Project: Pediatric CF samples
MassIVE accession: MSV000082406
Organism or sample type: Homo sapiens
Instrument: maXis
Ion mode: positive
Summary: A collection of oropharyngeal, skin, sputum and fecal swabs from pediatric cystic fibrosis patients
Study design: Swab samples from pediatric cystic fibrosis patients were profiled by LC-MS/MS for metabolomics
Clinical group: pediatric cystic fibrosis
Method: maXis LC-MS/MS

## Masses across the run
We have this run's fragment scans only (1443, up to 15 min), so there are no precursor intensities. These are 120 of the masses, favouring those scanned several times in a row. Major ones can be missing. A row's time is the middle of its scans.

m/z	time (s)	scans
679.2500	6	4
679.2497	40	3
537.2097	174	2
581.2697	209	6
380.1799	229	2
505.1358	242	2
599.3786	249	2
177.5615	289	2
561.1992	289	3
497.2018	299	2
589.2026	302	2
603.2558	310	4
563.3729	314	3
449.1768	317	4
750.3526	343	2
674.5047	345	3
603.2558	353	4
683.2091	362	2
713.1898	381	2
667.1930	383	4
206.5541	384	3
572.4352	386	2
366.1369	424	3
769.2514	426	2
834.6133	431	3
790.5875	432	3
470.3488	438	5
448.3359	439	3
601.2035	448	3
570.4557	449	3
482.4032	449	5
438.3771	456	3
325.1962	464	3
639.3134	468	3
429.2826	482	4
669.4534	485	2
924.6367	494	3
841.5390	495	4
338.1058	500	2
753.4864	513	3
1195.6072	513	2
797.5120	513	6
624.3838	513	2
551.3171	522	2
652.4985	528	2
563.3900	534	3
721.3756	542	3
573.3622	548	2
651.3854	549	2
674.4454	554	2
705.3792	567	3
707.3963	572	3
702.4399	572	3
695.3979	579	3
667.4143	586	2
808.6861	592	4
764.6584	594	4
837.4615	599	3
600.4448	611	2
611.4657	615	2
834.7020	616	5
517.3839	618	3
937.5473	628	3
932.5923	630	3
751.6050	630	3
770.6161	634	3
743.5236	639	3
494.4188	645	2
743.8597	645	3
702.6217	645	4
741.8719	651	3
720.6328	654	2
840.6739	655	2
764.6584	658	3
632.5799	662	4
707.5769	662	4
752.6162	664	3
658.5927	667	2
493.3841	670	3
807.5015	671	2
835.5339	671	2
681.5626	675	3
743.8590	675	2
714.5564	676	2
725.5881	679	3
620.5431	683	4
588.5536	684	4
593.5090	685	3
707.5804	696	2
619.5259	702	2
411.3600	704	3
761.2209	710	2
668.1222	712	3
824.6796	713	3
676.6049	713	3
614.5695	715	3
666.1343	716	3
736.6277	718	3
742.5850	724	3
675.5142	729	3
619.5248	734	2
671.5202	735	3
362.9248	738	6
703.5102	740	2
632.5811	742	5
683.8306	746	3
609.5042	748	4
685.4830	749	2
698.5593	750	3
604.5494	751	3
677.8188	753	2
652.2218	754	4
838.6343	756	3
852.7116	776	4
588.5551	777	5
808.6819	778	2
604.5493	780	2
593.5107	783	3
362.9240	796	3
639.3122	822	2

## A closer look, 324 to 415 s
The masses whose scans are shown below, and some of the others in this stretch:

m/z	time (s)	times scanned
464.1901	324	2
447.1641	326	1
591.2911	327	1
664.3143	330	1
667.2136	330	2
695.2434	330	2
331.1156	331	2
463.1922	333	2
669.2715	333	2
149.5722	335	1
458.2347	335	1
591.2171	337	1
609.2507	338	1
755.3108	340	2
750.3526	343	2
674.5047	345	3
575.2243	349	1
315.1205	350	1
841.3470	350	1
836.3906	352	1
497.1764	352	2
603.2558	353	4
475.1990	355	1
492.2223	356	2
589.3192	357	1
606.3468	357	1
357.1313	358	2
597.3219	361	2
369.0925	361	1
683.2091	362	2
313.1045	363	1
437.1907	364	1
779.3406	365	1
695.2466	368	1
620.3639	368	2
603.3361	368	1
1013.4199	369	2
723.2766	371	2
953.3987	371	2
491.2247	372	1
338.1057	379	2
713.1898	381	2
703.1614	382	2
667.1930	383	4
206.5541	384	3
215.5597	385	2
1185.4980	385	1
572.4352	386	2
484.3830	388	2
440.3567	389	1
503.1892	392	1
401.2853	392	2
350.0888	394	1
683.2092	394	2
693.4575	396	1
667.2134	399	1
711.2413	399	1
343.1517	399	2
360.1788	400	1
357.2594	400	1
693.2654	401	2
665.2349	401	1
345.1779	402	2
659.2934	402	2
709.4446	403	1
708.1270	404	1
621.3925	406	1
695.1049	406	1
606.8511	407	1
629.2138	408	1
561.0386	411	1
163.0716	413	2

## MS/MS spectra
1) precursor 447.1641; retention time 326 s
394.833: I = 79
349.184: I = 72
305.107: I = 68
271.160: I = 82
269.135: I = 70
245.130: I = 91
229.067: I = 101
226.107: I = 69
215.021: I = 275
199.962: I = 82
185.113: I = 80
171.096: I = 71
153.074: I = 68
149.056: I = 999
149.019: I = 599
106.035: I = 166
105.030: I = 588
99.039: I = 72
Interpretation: Tentative composition C23H27O9+. Another ion of the same compound would help confirm this. Some main peaks are unassigned, so the spectrum may be mixed.

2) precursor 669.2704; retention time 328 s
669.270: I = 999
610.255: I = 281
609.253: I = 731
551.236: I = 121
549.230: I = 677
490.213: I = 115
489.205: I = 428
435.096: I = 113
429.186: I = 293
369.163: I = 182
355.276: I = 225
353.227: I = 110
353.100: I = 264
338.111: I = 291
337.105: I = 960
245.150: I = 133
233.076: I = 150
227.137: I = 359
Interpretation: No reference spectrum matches. No confident formula. Neutral losses: C6H12O6 to 489.205.

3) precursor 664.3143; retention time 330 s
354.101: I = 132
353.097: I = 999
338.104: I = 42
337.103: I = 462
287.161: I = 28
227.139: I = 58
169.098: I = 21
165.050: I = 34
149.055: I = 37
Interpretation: Tentative composition C30H50NO15+. Another ion of the same compound would help confirm this.

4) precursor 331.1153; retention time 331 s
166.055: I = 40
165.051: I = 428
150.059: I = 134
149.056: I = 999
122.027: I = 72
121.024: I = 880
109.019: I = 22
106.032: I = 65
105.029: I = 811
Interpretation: Tentative composition C18H19O6+. A better scan would help confirm this. Some main peaks are unassigned, so the spectrum may be mixed.

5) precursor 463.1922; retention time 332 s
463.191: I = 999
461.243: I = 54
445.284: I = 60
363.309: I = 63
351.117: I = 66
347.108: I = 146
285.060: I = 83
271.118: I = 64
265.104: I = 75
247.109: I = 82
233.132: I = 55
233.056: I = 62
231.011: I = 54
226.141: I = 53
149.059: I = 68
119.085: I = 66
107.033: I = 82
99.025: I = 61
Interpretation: Tentative composition C22H32NaO9+.

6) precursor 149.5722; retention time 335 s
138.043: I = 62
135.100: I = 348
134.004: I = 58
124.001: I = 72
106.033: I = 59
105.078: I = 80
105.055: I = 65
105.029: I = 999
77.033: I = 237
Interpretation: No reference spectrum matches. No confident formula.

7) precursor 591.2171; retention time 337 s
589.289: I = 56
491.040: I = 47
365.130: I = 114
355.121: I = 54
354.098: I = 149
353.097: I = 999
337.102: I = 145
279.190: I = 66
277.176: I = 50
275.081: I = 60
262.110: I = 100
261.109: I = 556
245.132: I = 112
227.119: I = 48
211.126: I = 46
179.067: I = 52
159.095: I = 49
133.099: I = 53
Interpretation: Tentative composition C31H36NaO10+. A better scan would help confirm this. Estimated probability 0.73.
Peak assignments:
  353.097 C18H18NaO6+
  337.102 C18H18NaO5+
  277.176 C15H26NaO3+
  261.109 C13H18NaO4+
  245.132 C19H17+
  179.067 C8H12NaO3+

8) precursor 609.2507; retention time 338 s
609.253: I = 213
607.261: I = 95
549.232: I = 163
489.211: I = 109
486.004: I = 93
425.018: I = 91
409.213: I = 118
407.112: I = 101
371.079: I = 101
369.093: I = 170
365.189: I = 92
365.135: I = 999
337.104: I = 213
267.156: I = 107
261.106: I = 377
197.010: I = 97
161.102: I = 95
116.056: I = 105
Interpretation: The ion is C28H42NaO13+. A better scan would help confirm this. Some main peaks are unassigned, so the spectrum may be mixed.

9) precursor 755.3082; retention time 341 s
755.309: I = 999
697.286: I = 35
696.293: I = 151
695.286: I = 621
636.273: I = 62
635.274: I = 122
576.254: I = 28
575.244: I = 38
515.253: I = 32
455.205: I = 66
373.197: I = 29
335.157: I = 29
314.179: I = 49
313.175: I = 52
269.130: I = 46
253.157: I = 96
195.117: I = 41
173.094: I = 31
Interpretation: Tentative composition C34H52NaO17+. Estimated probability 0.67.
Peak assignments:
  755.309 C34H52NaO17+ precursor
  696.293 C32H49NaO15+•
  695.286 C32H48NaO15+ (loss of C2H4O2)
  575.244 C28H40NaO11+
  455.205 C24H32NaO7+
  373.197 C20H30NaO5+
  313.175 C18H26NaO3+
  195.117 C15H15+
  173.094 C10H14NaO+

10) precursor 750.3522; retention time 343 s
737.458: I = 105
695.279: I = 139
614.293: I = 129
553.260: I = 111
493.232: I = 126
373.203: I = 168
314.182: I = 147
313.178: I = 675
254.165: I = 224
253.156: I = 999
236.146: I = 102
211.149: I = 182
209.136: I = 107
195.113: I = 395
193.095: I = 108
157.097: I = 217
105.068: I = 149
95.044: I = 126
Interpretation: Tentative composition C34H56NO17+. Another ion of the same compound would help confirm this. Some main peaks are unassigned, so the spectrum may be mixed.

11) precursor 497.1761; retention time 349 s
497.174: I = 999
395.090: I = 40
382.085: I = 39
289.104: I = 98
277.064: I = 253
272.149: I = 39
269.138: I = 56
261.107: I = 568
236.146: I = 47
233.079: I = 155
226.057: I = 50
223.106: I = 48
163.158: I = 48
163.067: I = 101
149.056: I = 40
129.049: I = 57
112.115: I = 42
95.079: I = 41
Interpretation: Tentative composition C25H30NaO9+. A better scan would help confirm this.

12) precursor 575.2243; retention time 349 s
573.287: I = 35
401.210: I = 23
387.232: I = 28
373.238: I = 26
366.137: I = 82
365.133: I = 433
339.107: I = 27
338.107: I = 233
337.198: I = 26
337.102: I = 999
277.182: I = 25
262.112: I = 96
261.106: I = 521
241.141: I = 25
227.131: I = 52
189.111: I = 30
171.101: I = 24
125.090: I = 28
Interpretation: C31H36NaO9+; most likely C31H36O9 as [M+Na]+. No structure assigned. Estimated probability 0.77.
Peak assignments:
  365.133 C20H22NaO5+
  337.102 C18H18NaO5+

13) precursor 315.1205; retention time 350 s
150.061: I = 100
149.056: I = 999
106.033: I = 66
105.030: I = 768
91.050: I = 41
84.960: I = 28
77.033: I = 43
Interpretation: The ion is C18H19O5+. A better scan would help confirm this. Some main peaks are unassigned, so the spectrum may be mixed.

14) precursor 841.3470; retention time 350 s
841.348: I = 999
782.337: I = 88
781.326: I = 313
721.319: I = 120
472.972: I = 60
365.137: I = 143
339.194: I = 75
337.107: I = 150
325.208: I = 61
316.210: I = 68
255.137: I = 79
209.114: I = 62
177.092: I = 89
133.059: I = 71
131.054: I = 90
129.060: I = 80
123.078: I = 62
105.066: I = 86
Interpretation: Tentative composition C38H58NaO19+. A better scan would help confirm this. Estimated probability 0.82.
Peak assignments:
  841.348 C38H58NaO19+ precursor
  782.337 C38H54O17+•
  365.137 C22H21O5+
  337.107 C20H17O5+
  255.137 C17H19O2+
  209.114 C10H18NaO3+
  123.078 C6H12NaO+

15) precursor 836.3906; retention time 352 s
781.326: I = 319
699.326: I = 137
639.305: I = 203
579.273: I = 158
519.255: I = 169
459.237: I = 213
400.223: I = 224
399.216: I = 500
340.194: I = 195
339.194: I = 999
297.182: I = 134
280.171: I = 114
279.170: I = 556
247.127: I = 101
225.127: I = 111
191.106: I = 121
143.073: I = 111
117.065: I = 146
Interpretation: Tentative composition C38H62NO19+. Another ion of the same compound would help confirm this. Estimated probability 0.73.
Peak assignments:
  639.305 C25H51O18+
  519.255 C28H39O9+
  459.237 C26H35O7+
  400.223 C24H32O5+•
  399.216 C24H31O5+
  340.194 C14H30NO8+
  339.194 C22H27O3+
  225.127 C16H17O+
  191.106 C12H15O2+
  143.073 C10H9N+•

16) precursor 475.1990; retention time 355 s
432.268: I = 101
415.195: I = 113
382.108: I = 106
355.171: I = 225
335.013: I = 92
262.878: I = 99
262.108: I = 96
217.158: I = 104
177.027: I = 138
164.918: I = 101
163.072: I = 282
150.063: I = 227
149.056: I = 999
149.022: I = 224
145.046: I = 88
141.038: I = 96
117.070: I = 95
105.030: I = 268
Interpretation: Tentative composition C26H27N4O5+. A better scan would help confirm this.

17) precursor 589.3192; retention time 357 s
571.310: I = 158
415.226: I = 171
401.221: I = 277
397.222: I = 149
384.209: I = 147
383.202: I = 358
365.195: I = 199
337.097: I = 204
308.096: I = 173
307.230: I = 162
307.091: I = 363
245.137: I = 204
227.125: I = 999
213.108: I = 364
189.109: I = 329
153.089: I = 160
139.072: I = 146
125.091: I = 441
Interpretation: The ion is C29H49O12+. A better scan would help confirm this. Some main peaks are unassigned, so the spectrum may be mixed.

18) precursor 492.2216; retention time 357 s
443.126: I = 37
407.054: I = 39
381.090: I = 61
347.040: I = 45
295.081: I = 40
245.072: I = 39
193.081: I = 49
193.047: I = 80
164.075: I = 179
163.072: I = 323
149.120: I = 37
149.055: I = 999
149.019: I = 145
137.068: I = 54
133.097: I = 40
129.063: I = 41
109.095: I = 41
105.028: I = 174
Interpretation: The ion is C25H34NO9+. A better scan would help confirm this. Some main peaks are unassigned, so the spectrum may be mixed.

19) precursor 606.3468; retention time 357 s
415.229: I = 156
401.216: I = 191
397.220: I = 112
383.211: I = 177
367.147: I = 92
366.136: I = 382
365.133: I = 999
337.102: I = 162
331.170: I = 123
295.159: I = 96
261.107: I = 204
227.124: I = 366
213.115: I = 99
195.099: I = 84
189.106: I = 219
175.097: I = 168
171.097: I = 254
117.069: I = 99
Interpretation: The ion is C29H52NO12+. A better scan would help confirm this.

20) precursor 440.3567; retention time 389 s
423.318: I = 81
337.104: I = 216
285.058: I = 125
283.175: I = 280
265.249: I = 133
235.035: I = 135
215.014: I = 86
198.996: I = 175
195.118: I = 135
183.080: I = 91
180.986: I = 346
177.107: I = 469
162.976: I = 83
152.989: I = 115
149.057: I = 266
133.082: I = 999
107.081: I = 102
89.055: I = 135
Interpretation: Tentative composition C22H50NO7+. Some main peaks are unassigned, so the spectrum may be mixed.

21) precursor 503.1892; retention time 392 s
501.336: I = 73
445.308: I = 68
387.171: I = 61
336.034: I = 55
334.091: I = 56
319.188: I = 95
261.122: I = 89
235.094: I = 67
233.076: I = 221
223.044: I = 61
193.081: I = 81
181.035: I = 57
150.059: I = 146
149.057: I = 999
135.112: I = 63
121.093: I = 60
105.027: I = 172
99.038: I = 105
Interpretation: Tentative composition C26H31O10+. A better scan would help confirm this. Some main peaks are unassigned, so the spectrum may be mixed.

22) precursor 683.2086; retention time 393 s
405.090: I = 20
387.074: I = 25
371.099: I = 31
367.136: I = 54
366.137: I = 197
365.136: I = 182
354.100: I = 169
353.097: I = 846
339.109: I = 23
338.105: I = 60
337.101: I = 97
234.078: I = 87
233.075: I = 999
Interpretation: C36H36NaO12+; most likely C18H18O6 as [2M+Na]+. No structure assigned. Another ion of the same compound would help confirm this. Estimated probability 0.83.
Peak assignments:
  353.097 C18H18NaO6+

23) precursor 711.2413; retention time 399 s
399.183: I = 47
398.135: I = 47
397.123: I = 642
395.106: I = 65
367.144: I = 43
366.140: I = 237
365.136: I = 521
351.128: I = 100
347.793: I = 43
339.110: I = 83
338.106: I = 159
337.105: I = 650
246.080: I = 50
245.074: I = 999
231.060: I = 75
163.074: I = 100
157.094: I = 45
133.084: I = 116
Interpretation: Tentative composition C38H40NaO12+. A better scan would help confirm this. Estimated probability 0.73.
Peak assignments:
  397.123 C20H22NaO7+
  351.128 C14H23O10+

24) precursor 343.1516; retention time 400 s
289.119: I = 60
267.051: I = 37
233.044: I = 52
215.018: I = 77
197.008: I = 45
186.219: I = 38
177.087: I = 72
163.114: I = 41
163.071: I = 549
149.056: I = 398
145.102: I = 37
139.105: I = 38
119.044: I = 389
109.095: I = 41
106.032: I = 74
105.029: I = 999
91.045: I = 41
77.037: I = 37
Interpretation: The ion is C20H23O5+. Some main peaks are unassigned, so the spectrum may be mixed.

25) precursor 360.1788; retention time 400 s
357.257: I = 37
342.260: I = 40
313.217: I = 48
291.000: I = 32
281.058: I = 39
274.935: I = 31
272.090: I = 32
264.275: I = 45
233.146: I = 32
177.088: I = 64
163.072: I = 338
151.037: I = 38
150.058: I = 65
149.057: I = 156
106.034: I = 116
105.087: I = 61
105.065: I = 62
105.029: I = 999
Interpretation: The ion is C20H26NO5+. Some main peaks are unassigned, so the spectrum may be mixed.

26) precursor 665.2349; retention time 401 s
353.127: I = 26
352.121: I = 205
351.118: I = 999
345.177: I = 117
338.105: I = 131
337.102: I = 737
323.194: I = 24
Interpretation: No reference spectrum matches. Tentative formulas, best first: C25H42N2NaO17+ 0.13.

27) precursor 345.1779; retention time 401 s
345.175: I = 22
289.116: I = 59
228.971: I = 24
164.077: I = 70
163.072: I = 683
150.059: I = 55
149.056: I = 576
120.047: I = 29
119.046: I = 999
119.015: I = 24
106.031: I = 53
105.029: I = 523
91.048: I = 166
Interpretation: Tentative composition C15H31NaO5P+. Another ion of the same compound would help confirm this. Estimated probability 0.59.
Peak assignments:
  345.175 C15H31NaO5P+ precursor
  289.116 C11H23NaO5P+ (loss of C4H8)

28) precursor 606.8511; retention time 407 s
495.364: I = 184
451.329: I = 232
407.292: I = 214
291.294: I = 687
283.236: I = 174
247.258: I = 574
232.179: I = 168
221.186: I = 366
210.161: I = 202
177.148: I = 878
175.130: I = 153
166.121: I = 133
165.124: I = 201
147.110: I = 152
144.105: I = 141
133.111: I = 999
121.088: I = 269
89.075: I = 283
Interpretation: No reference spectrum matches. No confident formula.

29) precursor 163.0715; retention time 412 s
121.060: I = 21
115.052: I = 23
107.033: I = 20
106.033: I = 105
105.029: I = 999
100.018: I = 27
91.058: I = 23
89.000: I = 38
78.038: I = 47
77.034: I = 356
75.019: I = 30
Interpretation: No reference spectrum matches. Tentative formulas, best first: C5H11N2O4+ 0.30.

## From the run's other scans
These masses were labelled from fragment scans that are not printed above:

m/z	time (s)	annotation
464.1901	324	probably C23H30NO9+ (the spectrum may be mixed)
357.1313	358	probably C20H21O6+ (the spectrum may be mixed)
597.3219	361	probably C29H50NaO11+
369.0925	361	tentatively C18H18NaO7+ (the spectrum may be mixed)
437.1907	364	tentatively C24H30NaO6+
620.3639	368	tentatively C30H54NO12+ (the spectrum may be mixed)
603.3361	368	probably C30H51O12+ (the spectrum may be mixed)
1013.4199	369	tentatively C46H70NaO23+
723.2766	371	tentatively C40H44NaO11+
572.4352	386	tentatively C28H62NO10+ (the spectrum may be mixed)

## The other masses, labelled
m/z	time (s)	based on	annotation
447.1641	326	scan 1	tentatively C23H27O9+ (the spectrum may be mixed)
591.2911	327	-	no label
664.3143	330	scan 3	tentatively C30H50NO15+
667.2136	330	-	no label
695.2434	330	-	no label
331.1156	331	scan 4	tentatively C18H19O6+ (the spectrum may be mixed)
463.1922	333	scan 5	tentatively C22H32NaO9+
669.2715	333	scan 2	no label
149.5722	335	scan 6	no label
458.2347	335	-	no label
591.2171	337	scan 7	tentatively C31H36NaO10+
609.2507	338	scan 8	probably C28H42NaO13+ (the spectrum may be mixed)
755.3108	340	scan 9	tentatively C34H52NaO17+
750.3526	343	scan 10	tentatively C34H56NO17+ (the spectrum may be mixed)
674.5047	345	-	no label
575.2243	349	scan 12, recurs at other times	probably C31H36O9 [M+Na]+ (perhaps background, or a peak's tail)
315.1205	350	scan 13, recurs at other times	probably C18H19O5+ (the spectrum may be mixed) (perhaps background, or a peak's tail)
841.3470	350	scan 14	tentatively C38H58NaO19+
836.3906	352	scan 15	tentatively C38H62NO19+
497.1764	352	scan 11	tentatively C25H30NaO9+
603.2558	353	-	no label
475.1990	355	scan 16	tentatively C26H27N4O5+
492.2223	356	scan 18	probably C25H34NO9+ (the spectrum may be mixed)
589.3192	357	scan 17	probably C29H49O12+ (the spectrum may be mixed)
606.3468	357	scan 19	probably C29H52NO12+
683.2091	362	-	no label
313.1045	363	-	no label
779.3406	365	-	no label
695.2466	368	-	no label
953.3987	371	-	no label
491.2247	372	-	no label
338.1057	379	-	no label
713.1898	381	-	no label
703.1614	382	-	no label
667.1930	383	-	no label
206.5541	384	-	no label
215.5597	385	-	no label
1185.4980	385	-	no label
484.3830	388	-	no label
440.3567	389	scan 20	tentatively C22H50NO7+ (the spectrum may be mixed)
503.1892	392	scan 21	tentatively C26H31O10+ (the spectrum may be mixed)
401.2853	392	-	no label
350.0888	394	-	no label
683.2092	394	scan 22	probably C18H18O6 [2M+Na]+
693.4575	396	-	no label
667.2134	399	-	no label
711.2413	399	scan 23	tentatively C38H40NaO12+
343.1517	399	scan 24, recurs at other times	probably C20H23O5+ (the spectrum may be mixed) (perhaps background, or a peak's tail)
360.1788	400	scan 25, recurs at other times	probably C20H26NO5+ (the spectrum may be mixed) (perhaps background, or a peak's tail)
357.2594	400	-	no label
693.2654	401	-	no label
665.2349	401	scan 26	no label
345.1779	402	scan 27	tentatively C15H31NaO5P+
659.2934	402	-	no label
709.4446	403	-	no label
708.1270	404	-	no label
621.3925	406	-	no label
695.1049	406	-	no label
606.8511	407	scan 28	no label
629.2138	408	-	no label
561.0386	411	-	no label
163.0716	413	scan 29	no label